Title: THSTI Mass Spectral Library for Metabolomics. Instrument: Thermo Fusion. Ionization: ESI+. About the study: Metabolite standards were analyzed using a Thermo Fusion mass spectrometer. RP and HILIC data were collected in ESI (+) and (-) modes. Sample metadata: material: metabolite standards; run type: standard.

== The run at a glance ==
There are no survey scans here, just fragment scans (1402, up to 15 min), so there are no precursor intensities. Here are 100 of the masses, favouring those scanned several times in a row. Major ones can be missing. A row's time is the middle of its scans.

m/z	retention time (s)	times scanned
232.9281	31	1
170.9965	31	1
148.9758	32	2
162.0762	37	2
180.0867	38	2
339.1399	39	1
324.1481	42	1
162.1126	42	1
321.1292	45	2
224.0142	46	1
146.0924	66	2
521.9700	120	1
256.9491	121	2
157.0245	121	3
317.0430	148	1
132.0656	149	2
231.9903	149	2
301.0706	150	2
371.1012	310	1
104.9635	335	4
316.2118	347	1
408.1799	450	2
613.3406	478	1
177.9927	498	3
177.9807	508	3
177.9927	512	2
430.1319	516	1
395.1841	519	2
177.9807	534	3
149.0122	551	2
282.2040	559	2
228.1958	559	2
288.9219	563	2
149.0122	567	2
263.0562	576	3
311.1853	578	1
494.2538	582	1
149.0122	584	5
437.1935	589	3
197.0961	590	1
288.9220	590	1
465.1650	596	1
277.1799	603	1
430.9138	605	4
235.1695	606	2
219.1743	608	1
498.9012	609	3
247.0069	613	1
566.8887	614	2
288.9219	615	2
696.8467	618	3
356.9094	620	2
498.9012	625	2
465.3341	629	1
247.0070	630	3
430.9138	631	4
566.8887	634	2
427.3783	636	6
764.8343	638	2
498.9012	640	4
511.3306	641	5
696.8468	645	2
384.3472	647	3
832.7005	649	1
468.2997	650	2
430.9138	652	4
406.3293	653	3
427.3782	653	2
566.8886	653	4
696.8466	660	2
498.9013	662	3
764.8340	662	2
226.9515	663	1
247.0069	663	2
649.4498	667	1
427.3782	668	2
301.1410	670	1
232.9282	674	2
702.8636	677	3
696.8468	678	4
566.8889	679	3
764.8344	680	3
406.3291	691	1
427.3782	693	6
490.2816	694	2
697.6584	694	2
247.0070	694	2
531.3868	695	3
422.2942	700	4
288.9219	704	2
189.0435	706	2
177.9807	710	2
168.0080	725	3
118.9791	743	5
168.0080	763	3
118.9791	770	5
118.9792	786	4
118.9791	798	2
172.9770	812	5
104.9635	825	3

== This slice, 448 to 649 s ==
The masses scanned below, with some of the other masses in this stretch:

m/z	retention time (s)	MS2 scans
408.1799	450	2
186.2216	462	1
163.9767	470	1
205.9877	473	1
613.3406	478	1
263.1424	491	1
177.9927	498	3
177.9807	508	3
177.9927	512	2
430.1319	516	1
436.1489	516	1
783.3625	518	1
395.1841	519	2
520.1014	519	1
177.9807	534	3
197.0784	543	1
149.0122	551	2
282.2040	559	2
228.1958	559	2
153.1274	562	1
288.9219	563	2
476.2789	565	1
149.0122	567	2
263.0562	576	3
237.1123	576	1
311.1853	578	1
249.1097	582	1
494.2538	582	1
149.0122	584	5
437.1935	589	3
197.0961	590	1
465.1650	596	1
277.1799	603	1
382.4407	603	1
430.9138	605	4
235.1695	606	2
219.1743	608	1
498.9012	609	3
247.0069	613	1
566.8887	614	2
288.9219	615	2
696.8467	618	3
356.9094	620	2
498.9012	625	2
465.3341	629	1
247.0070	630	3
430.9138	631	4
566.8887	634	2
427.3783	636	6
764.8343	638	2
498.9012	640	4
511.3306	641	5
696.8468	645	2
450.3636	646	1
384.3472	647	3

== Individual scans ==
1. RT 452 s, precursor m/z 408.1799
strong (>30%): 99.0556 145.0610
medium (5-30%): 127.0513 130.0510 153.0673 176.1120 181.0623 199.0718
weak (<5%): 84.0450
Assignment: Ion formula probably C16H30N3O7S+. Class: Carboxylic acids and derivatives.
Possible structures for C16H29N3O7S [M+H]+ (probability):
CCCCCCS(=O)CC(NC(=O)CCC(N)C(=O)O)C(=O)NCC(=O)O (in silico) (0.11)
CCCC(CCO)SCC(NC(=O)CCC(N)C(=O)O)C(=O)NCC(=O)O (0.03)
other (0.86)
Annotated peaks:
m/z 84.0450 C4H6NO+
m/z 99.0556 C4H7N2O+
m/z 127.0513 C5H7N2O2+
m/z 130.0510 C5H8NO3+
m/z 145.0610 C5H9N2O3+
m/z 153.0673 C7H9N2O2+
m/z 181.0623 C8H9N2O3+
m/z 199.0718 C8H11N2O4+

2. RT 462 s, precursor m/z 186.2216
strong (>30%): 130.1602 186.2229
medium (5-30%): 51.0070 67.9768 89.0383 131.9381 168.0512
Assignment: Ion formula C12H28N+; adduct and structure open. This scan alone may not settle the call.

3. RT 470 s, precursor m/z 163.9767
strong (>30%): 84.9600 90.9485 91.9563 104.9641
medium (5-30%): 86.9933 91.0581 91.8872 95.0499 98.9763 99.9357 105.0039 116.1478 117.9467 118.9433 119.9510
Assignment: Reads as inorganic or metal-containing ion.

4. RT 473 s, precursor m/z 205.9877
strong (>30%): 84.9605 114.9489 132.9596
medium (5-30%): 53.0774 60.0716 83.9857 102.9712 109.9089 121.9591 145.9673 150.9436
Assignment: Reads as inorganic or metal-containing ion.

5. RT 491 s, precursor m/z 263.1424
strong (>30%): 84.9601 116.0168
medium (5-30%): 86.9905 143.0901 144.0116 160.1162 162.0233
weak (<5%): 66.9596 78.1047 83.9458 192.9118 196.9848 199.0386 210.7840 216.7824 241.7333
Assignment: Ion C11H23N2O3S+, likely [M+H]+ of C11H22N2O3S; structure open. Class: Carboxylic acids and derivatives.
Annotated peaks:
m/z 86.9905 C3H3OS+ (C8H20N2O2 lost)
m/z 116.0168 C4H6NOS+ (C7H17NO2 lost)
m/z 143.0901 C8H15S+ (C3H8N2O3 lost)
m/z 144.0116 C5H6NO2S+
m/z 160.1162 C8H18NS+ (C3H5NO3 lost)
m/z 162.0233 C5H8NO3S+ (C6H15N lost)

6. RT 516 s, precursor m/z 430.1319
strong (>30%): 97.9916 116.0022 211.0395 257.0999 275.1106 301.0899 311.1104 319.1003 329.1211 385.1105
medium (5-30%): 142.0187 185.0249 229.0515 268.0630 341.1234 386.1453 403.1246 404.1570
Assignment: Mass differences fit CH3NO to 385.1105, C5H7NO3 to 301.0899.

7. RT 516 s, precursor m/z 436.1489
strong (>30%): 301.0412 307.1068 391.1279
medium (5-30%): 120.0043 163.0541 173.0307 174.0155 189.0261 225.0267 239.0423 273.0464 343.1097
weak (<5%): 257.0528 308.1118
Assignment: Mass differences fit CH3NO to 391.1279, C5H7NO3 to 307.1068.

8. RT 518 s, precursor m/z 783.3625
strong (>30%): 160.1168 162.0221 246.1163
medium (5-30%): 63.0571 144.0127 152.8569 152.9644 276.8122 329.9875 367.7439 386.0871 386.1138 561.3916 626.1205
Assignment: Ion formula probably C32H59N6O12S2+.
Annotated peaks:
m/z 144.0127 C5H6NO2S+
m/z 160.1168 C8H18NS+
m/z 162.0221 C5H8NO3S+
m/z 246.1163 C11H20NO3S+

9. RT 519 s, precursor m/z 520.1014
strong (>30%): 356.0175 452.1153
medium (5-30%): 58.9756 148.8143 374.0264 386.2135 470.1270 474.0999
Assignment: Unknown.

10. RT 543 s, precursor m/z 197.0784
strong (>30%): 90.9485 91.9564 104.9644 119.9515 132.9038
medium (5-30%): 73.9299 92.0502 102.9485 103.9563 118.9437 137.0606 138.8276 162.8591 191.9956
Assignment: Reads as inorganic or metal-containing ion.

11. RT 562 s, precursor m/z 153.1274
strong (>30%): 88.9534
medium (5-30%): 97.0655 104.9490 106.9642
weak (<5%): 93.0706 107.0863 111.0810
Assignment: Ion C10H17O+, likely [M+H]+ of C10H16O; structure open. Much of the strong signal is not assigned to this ion.

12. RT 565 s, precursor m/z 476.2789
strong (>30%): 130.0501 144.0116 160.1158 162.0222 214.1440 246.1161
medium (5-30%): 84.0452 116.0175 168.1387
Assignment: Ion formula C22H42N3O6S+; adduct and structure open. Class: Carboxylic acids and derivatives.
Annotated peaks:
m/z 84.0452 C4H6NO+
m/z 116.0175 C4H6NOS+
m/z 130.0501 C5H8NO3+
m/z 144.0116 C5H6NO2S+
m/z 160.1158 C8H18NS+
m/z 162.0222 C5H8NO3S+
m/z 168.1387 C10H18NO+
m/z 214.1440 C11H20NO3+
m/z 246.1161 C11H20NO3S+

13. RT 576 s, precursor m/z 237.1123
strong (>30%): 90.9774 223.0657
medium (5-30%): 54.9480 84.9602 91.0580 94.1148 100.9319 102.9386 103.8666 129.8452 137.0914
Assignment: Ion formula probably C13H17O4+. Possibly formed in the source. Much of the strong signal is not assigned to this ion.

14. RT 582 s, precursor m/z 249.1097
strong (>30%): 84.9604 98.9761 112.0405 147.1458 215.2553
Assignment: Ion formula probably C12H18NaO4+. Much of the strong signal is not assigned to this ion.

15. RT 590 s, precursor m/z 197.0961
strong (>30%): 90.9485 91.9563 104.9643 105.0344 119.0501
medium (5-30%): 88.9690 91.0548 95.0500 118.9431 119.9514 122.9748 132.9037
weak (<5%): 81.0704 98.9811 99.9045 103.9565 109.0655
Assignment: Ion C14H13O+, likely [M+H]+ of C14H12O; structure open. Class: Benzene and substituted derivatives.
Possible structures for C14H12O [M+H]+ (probability):
4-Methylbenzophenone, Cc1ccc(C(=O)c2ccccc2)cc1 (0.07)
(3-methylphenyl)-phenylmethanone, Cc1cccc(C(=O)c2ccccc2)c1 (0.03)
other (0.90)
Annotated peaks:
m/z 81.0704 C6H9+ (C8H4O lost)
m/z 91.0548 C7H7+ (C7H6O lost)
m/z 95.0500 C6H7O+ (C8H6 lost)
m/z 105.0344 C7H5O+ (C7H8 lost)
m/z 109.0655 C7H9O+ (C7H4 lost)
m/z 119.0501 C8H7O+ (C6H6 lost)

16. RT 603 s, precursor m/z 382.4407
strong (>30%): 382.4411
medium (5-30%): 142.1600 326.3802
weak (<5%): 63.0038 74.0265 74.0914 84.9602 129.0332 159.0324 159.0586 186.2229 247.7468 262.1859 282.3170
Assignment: Ion formula C26H56N+; adduct and structure open. Class: Organonitrogen compounds.
Annotated peaks:
m/z 142.1600 C9H20N+
m/z 186.2229 C12H28N+ (C14H28 lost)
m/z 282.3170 C19H40N+ (C7H16 lost)
m/z 326.3802 C22H48N+ (C4H8 lost)
m/z 382.4411 precursor

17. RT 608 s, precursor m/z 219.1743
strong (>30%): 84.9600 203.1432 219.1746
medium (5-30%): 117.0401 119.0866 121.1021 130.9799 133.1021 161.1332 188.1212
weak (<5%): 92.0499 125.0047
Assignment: Ion formula C15H23O+; adduct and structure open.
Annotated peaks:
m/z 119.0866 C9H11+ (C6H12O lost)
m/z 121.1021 C9H13+ (C6H10O lost)
m/z 133.1021 C10H13+ (C5H10O lost)
m/z 161.1332 C12H17+ (C3H6O lost)
m/z 203.1432 C14H19O+ (CH4 lost)
m/z 219.1746 precursor

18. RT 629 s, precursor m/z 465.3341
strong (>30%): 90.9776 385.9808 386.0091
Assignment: Ion formula C26H50KO4+; adduct and structure open. Another ion of the same compound would help confirm this. Much of the strong signal is not assigned to this ion.

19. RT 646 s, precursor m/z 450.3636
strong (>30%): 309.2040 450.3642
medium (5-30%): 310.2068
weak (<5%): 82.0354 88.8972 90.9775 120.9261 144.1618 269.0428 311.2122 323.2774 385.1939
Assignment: Ion C26H50NaO4+, likely [M+Na]+ of C26H50O4; structure open. Class: Fatty Acyls. What was isolated is the M+1 isotope of that ion.

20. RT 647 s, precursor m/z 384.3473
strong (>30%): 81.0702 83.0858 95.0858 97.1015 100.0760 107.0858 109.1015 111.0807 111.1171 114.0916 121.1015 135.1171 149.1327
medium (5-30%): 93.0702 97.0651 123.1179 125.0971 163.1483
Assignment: Ion C23H46NO3+, likely [M+H]+ of C23H45NO3; structure open. Class: Fatty Acyls.
Possible structures for C23H45NO3 [M+H]+ (probability):
23-amino-23-oxotricosanoic acid, NC(=O)CCCCCCCCCCCCCCCCCCCCCC(=O)O (0.13)
other (0.87)
Annotated peaks:
m/z 81.0702 C6H9+
m/z 83.0858 C6H11+
m/z 93.0702 C7H9+
m/z 95.0858 C7H11+
m/z 97.0651 C6H9O+
m/z 97.1015 C7H13+
m/z 100.0760 C5H10NO+
m/z 107.0858 C8H11+
m/z 109.1015 C8H13+
m/z 111.0807 C7H11O+
m/z 111.1171 C8H15+
m/z 114.0916 C6H12NO+
m/z 121.1015 C9H13+
m/z 123.1179 C9H15+
m/z 125.0971 C8H13O+
m/z 135.1171 C10H15+
m/z 149.1327 C11H17+
m/z 163.1483 C12H19+

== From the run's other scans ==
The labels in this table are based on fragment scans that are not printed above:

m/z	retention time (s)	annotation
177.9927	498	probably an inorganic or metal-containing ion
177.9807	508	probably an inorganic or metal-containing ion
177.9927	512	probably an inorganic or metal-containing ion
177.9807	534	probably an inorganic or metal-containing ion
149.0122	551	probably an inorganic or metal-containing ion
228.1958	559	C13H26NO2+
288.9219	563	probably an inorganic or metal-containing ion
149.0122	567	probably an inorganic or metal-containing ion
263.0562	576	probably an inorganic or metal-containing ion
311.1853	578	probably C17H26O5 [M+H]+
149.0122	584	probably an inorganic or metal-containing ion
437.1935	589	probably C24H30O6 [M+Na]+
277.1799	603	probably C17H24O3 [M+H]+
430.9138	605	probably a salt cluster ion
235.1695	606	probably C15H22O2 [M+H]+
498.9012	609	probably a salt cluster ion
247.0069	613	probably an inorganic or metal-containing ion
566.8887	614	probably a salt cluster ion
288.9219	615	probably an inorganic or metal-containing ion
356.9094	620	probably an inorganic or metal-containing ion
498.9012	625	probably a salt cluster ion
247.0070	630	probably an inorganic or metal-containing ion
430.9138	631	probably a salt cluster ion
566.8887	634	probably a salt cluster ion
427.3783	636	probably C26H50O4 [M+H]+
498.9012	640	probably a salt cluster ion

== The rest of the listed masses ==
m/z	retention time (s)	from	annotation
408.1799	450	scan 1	tentatively C16H30N3O7S+
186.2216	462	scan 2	probably C12H28N+
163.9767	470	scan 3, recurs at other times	probably an inorganic or metal-containing ion (perhaps background, or a peak's tail)
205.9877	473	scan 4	probably an inorganic or metal-containing ion
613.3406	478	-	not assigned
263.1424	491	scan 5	probably C11H22N2O3S [M+H]+
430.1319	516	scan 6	not assigned
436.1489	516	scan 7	not assigned
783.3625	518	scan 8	tentatively C32H59N6O12S2+
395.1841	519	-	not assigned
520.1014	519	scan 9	not assigned
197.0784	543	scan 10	probably an inorganic or metal-containing ion
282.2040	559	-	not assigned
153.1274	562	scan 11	probably C10H16O [M+H]+ (the spectrum may be mixed)
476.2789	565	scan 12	C22H42N3O6S+
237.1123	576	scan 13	tentatively C13H17O4+ (the spectrum may be mixed)
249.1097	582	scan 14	tentatively C12H18NaO4+ (the spectrum may be mixed)
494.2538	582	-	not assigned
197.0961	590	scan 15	probably C14H12O [M+H]+
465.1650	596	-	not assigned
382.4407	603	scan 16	C26H56N+
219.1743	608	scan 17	C15H23O+
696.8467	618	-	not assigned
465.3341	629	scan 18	probably C26H50KO4+ (the spectrum may be mixed)
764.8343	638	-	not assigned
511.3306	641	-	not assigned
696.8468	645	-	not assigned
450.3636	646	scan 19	perhaps an isotope peak of C26H50NaO4+
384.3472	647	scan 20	probably C23H45NO3 [M+H]+